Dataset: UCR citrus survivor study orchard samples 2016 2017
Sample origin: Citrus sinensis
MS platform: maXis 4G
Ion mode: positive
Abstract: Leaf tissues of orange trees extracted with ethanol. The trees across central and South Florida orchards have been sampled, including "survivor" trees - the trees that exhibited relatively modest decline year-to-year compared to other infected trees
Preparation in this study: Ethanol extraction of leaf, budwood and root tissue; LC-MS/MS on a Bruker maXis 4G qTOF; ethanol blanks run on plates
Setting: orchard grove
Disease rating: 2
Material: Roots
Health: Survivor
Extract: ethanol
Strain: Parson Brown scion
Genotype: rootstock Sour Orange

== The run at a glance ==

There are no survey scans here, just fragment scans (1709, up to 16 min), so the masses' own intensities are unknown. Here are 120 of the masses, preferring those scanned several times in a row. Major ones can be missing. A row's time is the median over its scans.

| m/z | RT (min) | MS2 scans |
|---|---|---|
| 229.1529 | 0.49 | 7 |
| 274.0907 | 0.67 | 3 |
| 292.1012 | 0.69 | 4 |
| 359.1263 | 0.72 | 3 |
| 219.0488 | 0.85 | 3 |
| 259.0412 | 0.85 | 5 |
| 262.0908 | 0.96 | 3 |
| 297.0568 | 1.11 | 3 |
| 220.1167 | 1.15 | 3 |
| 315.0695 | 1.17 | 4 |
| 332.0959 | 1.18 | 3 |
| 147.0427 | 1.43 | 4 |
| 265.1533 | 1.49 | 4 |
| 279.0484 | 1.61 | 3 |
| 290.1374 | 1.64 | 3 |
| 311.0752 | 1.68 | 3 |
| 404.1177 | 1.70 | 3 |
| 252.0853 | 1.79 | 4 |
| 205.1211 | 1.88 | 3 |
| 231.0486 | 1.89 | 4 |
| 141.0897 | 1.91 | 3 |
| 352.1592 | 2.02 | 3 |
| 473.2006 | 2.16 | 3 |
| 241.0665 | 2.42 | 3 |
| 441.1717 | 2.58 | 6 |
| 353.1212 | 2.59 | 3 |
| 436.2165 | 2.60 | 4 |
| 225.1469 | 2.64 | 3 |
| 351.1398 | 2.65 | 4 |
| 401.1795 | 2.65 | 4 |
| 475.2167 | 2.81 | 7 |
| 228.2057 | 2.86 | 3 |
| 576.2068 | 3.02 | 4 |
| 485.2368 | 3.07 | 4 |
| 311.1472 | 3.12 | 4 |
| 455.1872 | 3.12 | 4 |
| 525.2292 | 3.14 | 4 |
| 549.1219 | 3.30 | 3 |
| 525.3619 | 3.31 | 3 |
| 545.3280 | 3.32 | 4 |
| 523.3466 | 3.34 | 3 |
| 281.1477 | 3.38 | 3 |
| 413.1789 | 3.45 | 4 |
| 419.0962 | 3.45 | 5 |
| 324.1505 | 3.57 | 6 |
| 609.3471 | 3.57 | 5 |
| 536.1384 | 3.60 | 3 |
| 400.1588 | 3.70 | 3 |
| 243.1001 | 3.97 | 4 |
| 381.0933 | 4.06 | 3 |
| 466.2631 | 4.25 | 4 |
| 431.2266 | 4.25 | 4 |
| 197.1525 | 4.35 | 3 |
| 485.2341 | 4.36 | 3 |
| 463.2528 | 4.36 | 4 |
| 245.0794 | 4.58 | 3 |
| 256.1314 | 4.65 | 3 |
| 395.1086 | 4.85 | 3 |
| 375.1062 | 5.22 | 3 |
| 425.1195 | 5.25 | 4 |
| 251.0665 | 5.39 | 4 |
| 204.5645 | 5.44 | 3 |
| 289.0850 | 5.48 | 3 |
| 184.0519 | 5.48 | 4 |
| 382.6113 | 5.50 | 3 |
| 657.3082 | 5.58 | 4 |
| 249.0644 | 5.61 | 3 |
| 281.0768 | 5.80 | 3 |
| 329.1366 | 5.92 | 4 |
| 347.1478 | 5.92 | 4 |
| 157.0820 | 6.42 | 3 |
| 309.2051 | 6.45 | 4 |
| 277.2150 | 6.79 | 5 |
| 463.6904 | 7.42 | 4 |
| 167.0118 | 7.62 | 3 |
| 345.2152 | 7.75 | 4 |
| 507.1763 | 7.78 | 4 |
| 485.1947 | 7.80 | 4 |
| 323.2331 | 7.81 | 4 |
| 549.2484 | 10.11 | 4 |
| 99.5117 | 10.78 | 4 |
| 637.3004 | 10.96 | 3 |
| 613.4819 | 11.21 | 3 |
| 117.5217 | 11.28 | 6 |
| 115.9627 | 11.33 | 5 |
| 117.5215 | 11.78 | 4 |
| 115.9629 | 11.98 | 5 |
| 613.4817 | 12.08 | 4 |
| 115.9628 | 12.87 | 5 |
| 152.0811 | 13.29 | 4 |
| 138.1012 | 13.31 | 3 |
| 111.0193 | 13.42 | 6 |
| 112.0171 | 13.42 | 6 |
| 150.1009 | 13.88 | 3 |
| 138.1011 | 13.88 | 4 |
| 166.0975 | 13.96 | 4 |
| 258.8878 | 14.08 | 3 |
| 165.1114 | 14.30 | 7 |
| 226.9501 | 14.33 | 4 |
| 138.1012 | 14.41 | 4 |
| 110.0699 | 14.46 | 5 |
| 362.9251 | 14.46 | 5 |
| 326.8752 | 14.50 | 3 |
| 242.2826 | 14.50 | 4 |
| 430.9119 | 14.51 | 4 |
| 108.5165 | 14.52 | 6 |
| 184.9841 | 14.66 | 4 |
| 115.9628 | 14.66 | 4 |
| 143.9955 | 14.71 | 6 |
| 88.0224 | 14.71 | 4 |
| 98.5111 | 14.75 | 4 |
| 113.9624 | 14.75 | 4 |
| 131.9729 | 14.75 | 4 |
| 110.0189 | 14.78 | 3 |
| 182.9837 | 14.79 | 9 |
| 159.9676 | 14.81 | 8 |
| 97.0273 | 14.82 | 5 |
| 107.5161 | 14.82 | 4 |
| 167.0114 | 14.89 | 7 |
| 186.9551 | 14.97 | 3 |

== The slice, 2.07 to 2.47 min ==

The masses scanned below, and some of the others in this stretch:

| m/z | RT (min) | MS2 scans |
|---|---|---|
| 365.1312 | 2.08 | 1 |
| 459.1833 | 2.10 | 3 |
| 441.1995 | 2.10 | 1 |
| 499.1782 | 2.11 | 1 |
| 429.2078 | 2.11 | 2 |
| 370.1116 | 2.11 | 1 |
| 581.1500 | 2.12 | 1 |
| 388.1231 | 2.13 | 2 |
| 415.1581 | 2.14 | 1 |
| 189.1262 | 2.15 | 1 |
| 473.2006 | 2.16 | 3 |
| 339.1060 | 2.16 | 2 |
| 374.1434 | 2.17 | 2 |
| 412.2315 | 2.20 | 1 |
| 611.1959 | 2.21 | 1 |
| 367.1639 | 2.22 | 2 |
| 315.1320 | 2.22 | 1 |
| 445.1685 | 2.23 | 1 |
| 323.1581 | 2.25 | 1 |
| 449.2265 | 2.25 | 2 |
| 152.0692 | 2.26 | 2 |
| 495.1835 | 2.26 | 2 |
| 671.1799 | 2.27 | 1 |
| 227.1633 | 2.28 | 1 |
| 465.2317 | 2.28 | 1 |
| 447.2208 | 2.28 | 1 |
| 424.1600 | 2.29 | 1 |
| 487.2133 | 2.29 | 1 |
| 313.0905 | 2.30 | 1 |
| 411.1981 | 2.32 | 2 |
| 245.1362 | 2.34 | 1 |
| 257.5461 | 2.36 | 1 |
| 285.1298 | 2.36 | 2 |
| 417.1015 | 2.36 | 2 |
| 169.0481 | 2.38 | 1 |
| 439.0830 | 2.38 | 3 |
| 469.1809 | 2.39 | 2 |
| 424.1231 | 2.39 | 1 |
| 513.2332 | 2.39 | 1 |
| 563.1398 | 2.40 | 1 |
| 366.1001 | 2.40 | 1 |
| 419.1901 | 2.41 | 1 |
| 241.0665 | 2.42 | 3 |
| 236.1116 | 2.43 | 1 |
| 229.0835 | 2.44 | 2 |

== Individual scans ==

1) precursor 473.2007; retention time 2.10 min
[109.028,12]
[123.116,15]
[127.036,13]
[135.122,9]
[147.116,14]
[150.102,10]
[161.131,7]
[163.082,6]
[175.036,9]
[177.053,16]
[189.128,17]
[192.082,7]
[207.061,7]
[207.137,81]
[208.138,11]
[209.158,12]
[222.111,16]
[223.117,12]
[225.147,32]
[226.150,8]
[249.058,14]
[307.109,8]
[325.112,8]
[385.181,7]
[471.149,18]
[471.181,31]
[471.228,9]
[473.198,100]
Tentative composition C22H33O11+. This scan alone may not settle the call.

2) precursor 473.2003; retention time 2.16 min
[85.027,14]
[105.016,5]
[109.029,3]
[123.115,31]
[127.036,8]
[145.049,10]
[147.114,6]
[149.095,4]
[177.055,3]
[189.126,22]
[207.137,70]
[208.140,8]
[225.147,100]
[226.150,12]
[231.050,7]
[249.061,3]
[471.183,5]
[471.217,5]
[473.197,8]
Ion C22H33O11+, likely [M+H]+ of C22H32O11; structure open.
Fragment ions:
473.197 C22H33O11+ precursor
225.147 C13H21O3+
207.137 C13H19O2+
189.126 C13H17O+
149.095 C10H13O+
145.049 C6H9O4+
123.115 C9H15+
85.027 C4H5O2+

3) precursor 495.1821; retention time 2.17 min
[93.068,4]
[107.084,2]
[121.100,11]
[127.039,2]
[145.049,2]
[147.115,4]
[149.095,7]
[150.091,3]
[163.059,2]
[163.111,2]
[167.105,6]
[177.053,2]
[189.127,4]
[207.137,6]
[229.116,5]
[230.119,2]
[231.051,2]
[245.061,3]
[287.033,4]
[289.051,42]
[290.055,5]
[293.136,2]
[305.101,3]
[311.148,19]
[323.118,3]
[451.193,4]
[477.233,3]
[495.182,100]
Ion C22H32NaO11+, likely [M+Na]+ of C22H32O11; structure open.
Fragment ions:
495.182 C22H32NaO11+ precursor
311.148 C16H23O6+
305.101 C16H17O6+
293.136 C16H21O5+
289.051 C9H14NaO9+
245.061 C8H14NaO7+
207.137 C13H19O2+
189.127 C13H17O+
177.053 C10H9O3+
167.105 C10H15O2+
163.111 C11H15O+
163.059 C6H11O5+
149.095 C10H13O+
147.115 C11H15+
145.049 C6H9O4+
121.100 C9H13+
107.084 C8H11+
93.068 C7H9+

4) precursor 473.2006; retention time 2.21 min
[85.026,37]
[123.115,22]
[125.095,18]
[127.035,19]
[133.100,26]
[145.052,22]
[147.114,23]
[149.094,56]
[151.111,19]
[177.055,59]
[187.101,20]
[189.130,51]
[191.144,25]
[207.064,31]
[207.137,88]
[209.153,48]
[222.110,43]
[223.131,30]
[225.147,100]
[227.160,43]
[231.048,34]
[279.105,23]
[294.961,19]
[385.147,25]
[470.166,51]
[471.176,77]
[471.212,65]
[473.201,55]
Fragments with one fitting formula: 133.100 C10H13+.

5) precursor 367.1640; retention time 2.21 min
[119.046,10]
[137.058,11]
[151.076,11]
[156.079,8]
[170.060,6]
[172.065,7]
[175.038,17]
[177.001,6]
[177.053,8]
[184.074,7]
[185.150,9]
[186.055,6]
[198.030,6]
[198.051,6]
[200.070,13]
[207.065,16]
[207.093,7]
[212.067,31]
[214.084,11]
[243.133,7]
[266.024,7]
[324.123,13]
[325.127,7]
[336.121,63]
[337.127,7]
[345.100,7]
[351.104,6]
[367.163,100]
Losses from the precursor: CH5N to 336.121. Fragments with one fitting formula: 156.079 C11H10N+.

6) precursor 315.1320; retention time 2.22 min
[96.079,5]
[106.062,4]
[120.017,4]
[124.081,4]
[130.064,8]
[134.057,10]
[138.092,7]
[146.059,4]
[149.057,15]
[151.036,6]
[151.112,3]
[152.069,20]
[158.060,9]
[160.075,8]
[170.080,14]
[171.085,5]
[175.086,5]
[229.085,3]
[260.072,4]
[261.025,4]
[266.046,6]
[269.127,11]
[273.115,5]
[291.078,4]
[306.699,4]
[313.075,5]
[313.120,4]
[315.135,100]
Losses from the precursor: CH2O2 to 269.127. Fragments with one fitting formula: 170.080 C8H12NO3+, 152.069 C8H10NO2+, 130.064 C9H8N+. Possible markers: 130.064 (indole methylene).

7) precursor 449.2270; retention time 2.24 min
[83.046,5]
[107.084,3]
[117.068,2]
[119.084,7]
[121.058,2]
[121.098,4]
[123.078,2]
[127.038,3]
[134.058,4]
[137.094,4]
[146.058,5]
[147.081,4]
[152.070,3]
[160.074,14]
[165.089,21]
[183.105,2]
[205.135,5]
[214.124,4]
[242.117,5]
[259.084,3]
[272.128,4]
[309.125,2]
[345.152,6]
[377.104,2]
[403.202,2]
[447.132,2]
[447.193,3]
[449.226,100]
Fragments with one fitting formula: 127.038 C6H7O3+, 119.084 C9H11+.

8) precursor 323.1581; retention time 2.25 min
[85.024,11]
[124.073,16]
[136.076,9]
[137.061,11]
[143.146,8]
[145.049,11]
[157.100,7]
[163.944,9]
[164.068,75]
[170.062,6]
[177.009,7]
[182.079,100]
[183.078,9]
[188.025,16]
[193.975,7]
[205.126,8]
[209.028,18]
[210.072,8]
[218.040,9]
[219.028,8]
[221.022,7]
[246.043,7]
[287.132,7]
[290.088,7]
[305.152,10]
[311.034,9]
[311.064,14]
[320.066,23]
Ion C16H23N2O5+, likely [M+H]+ of C16H22N2O5; structure open.
Fragment ions:
183.078 C13H11O+
182.079 C9H12NO3+
164.068 C9H10NO2+
157.100 C12H13+
145.049 C6H9O4+

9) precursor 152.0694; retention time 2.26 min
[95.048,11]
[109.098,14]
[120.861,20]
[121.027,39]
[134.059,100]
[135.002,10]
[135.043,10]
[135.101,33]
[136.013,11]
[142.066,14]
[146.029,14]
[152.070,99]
Ion C8H10NO2+, likely [M+H]+ of C8H9NO2; structure open. This scan alone may not settle the call.
Candidates for C8H9NO2 [M+H]+, with the chance of each:
12% N-Methylanthranilic Acid, CNc1ccccc1C(=O)O
88% something else
Fragment ions:
152.070 C8H10NO2+ precursor
135.043 C8H7O2+
134.059 C8H8NO+
121.027 C7H5O2+
95.048 C6H7O+

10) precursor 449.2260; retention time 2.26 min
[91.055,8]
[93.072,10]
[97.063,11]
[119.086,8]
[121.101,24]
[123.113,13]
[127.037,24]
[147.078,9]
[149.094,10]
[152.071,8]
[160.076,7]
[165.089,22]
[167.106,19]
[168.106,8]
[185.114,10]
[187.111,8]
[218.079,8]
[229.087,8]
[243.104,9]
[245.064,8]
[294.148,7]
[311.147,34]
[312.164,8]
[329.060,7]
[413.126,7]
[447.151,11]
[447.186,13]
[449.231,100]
Fragments with one fitting formula: 167.106 C10H15O2+, 121.101 C9H13+.

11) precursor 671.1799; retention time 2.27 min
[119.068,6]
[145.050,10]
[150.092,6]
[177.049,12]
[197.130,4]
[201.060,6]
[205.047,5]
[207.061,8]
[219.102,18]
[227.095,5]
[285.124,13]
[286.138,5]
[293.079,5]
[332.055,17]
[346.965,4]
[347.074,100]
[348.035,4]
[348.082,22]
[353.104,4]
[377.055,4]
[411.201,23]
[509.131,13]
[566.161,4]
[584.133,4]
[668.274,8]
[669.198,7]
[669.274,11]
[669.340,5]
Ion formula C29H35O18+; adduct and structure open. Class: Flavonoids.
Fragment ions:
353.104 C13H21O11+
348.082 C17H16O8+•
347.074 C17H15O8+
293.079 C18H13O4+

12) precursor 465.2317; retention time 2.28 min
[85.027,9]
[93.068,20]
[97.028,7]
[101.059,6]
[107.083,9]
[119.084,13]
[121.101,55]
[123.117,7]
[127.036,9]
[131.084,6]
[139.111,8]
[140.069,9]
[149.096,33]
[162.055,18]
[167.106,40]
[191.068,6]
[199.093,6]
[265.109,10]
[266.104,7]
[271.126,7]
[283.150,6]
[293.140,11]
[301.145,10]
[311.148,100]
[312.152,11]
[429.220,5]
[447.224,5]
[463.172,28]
Fragments with one fitting formula: 139.111 C9H15O+, 121.101 C9H13+, 119.084 C9H11+, 101.059 C5H9O2+, 97.028 C5H5O2+, 85.027 C4H5O2+.

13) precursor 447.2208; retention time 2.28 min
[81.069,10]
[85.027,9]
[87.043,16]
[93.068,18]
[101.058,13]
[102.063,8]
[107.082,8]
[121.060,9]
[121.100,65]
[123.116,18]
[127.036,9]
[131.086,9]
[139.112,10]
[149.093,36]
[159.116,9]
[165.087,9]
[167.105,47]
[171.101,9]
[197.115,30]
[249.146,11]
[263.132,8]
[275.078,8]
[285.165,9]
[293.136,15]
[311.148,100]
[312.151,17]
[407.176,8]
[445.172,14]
Losses from the precursor: C12H20O10 to 123.116. Fragments with one fitting formula: 171.101 C9H15O3+, 159.116 C12H15+, 123.116 C9H15+, 121.100 C9H13+, 87.043 C4H7O2+, 85.027 C4H5O2+, 81.069 C6H9+. Candidate ion formulas, none certain: C22H31N4O6+, score 0.08.

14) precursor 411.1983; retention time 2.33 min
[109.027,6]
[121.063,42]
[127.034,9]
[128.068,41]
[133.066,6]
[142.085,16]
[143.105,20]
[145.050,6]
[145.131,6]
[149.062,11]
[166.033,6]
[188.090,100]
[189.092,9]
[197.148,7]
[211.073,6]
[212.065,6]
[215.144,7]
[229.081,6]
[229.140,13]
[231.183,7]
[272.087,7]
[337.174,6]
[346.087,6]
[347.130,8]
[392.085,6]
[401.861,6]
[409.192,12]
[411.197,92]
Fragments with one fitting formula: 145.050 C7H5N4+, 142.085 C7H12NO2+.

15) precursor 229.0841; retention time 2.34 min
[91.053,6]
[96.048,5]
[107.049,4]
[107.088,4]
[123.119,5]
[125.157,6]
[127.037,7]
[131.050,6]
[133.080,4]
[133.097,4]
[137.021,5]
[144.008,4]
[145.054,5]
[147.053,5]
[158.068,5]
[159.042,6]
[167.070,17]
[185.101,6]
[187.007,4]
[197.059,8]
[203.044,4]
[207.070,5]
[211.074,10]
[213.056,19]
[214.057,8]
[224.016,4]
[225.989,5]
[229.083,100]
Tentative composition C14H13O3+.

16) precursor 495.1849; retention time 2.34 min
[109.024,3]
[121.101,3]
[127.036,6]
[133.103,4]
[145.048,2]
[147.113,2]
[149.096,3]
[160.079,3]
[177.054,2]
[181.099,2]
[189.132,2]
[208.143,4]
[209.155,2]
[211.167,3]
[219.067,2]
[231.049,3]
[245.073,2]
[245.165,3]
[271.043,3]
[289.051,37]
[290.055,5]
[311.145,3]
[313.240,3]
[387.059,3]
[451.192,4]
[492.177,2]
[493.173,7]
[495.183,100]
Fragments with one fitting formula: 149.096 C10H13O+, 121.101 C9H13+.

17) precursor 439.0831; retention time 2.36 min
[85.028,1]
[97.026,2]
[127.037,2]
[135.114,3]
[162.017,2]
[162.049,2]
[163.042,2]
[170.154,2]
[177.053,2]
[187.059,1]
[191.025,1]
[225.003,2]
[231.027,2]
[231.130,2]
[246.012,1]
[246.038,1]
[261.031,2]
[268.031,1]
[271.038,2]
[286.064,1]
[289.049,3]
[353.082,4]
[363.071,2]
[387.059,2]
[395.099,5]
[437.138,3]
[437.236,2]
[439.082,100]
Tentative composition C17H20NaO12+. This scan alone may not settle the call.

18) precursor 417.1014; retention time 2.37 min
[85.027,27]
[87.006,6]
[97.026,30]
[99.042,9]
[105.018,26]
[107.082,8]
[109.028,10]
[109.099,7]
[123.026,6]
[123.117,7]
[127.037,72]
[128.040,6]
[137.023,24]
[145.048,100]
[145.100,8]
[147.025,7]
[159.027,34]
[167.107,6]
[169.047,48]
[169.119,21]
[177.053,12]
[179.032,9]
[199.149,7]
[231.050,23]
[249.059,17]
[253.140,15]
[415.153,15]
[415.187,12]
Ion C17H21O12+, likely [M+H]+ of C17H20O12; structure open.
Fragment ions:
249.059 C9H13O8+
179.032 C9H7O4+
177.053 C10H9O3+
169.047 C8H9O4+
159.027 C6H7O5+
145.100 C11H13+
145.048 C6H9O4+
137.023 C7H5O3+
127.037 C6H7O3+
123.117 C9H15+
109.099 C8H13+
109.028 C6H5O2+
105.018 C3H5O4+
85.027 C4H5O2+

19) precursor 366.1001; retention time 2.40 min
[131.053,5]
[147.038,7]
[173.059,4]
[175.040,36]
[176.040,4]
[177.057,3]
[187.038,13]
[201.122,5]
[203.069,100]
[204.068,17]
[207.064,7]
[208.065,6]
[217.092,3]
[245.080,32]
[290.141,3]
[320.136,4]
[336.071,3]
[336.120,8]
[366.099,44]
Ion C17H20NO6S+, likely [M+H]+ of C17H19NO6S; structure open. Class: Coumarins and derivatives.
Candidates for C17H19NO6S [M+H]+, with the chance of each:
17% CC1(C)Oc2ccc3ccc(=O)oc3c2C(SCC(N)C(=O)O)C1O (in silico)
83% something else
Fragment ions:
366.099 C17H20NO6S+ precursor
245.080 C14H13O4+
207.064 C11H11O4+
204.068 C8H14NO3S+
203.069 C12H11O3+
187.038 C11H7O3+

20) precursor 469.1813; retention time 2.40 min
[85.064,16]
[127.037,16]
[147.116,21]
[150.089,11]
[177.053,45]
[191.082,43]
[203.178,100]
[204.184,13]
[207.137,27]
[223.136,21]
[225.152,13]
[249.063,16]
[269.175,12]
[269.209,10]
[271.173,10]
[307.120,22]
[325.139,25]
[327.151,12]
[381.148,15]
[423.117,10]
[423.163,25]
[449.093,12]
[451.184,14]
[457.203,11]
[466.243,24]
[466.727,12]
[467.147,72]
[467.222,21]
Fragments with one fitting formula: 147.116 C11H15+, 85.064 C5H9O+.

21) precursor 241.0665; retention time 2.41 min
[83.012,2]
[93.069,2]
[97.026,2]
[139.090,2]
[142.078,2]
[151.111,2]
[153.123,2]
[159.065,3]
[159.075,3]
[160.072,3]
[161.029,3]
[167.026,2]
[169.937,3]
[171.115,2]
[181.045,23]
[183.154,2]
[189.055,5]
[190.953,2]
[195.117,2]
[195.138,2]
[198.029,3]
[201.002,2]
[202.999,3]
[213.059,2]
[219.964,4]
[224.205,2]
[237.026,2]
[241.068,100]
Tentative composition C9H14NaO6+.

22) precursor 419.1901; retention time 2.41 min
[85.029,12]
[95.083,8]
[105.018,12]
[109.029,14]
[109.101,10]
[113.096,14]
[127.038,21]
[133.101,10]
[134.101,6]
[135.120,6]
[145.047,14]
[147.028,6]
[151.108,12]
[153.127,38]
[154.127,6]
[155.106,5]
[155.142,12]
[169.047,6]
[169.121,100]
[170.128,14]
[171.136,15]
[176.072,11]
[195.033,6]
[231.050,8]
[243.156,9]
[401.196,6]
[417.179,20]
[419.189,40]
Fragments with one fitting formula: 169.121 C10H17O2+, 155.142 C10H19O+, 153.127 C10H17O+, 105.018 C3H5O4+.

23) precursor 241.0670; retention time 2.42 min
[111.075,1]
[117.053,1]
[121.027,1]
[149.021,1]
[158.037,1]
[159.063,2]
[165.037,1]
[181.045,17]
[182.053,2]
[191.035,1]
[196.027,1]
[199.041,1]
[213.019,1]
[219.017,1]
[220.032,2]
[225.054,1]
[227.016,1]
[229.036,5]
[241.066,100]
Tentatively triacetin, CC(=O)OCC(COC(C)=O)OC(C)=O or a related isomer (C9H14O6, [M+Na]+).
Candidates for C9H14O6 [M+Na]+, with the chance of each:
43% triacetin, CC(=O)OCC(COC(C)=O)OC(C)=O
9% dimethyl 3-acetyloxypentanedioate, COC(=O)CC(CC(=O)OC)OC(C)=O
48% something else
Fragment ions:
241.066 C9H14NaO6+ precursor
181.045 C7H10NaO4+
159.063 C7H11O4+
121.027 C7H5O2+
117.053 C5H9O3+

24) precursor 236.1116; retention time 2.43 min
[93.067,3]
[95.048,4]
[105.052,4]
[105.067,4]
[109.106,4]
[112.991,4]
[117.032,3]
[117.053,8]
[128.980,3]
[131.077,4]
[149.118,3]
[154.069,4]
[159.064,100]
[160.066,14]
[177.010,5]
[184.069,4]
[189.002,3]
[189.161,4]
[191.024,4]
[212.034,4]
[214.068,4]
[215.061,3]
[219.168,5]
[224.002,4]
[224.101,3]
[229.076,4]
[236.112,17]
Comes out with scan 23, and the two masses fit one molecule, C9H14O6, as [M+Na]+ there and [M+NH4]+ here. Tentatively triacetin, CC(=O)OCC(COC(C)=O)OC(C)=O or a related isomer (C9H14O6, [M+NH4]+).
Candidates for C9H14O6 [M+NH4]+, with the chance of each:
34% triacetin, CC(=O)OCC(COC(C)=O)OC(C)=O
3% dimethyl 3-acetyloxypentanedioate, COC(=O)CC(CC(=O)OC)OC(C)=O
63% something else
Fragment ions:
236.112 C9H18NO6+ precursor
159.064 C7H11O4+
117.053 C5H9O3+

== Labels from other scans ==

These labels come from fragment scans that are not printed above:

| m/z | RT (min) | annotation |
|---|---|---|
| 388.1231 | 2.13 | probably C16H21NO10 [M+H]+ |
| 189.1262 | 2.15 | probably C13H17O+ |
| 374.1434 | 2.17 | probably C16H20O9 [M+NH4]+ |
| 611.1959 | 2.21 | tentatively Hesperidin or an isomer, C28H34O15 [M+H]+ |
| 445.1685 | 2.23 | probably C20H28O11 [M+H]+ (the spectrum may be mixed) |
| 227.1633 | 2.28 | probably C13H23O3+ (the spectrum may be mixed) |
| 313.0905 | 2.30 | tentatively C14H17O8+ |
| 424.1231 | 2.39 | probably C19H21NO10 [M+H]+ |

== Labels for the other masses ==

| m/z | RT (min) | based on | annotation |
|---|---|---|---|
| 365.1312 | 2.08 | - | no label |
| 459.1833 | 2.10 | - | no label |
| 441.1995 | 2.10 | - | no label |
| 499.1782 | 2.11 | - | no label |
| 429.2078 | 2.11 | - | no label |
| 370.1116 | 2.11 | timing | probably [M+H-H2O]+ of the molecule that gives 388.1231 (C16H21NO10) |
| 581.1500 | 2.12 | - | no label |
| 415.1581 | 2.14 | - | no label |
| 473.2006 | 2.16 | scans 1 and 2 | probably C22H32O11 [M+H]+ |
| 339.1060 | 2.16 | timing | probably [M+H-H2O]+ of the molecule that gives 374.1434 (C16H20O9) |
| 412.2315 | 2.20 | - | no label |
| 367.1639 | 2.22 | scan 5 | no label |
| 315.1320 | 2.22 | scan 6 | no label |
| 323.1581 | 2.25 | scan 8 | probably C16H22N2O5 [M+H]+ |
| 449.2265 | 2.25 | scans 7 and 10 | no label |
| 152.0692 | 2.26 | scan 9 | probably C8H9NO2 [M+H]+ |
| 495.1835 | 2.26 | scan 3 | probably C22H32O11 [M+Na]+ |
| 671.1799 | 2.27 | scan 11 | C29H35O18+ |
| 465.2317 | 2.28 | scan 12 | no label |
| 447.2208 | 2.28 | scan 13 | no label |
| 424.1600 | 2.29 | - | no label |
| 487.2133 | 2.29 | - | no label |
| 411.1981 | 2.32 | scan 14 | no label |
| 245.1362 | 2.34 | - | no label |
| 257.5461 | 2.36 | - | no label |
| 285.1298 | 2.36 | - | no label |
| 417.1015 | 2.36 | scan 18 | probably C17H20O12 [M+H]+ |
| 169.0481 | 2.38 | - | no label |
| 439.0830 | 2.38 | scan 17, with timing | probably [M+Na]+ of the molecule that gives 417.1015 (C17H20O12) |
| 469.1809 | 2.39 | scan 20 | no label |
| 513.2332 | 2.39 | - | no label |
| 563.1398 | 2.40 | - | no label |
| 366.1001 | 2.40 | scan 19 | probably C17H19NO6S [M+H]+ |
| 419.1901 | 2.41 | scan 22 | no label |
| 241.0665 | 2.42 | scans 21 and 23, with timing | probably [M+Na]+ of the molecule that gives 236.1116 (tentatively triacetin or an isomer) |
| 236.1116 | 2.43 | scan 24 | tentatively triacetin or an isomer, C9H14O6 [M+NH4]+ |
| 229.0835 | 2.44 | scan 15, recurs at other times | tentatively C14H13O3+ (perhaps background, or a peak's tail) |

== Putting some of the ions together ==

- At 2.13 min, 2 masses probably come from one molecule, C16H21NO10: 388.1231 [M+H]+ and 370.1116 [M+H-H2O]+.
- At 2.17 min, 2 masses probably come from one molecule, C16H20O9: 374.1434 [M+NH4]+ and 339.1060 [M+H-H2O]+.
- At 2.36 min, 2 masses probably come from one molecule, C17H20O12: 417.1015 [M+H]+ and 439.0830 [M+Na]+.
- At 2.43 min, 2 masses probably come from one molecule, tentatively triacetin or an isomer (C9H14O6): 236.1116 [M+NH4]+ and 241.0665 [M+Na]+.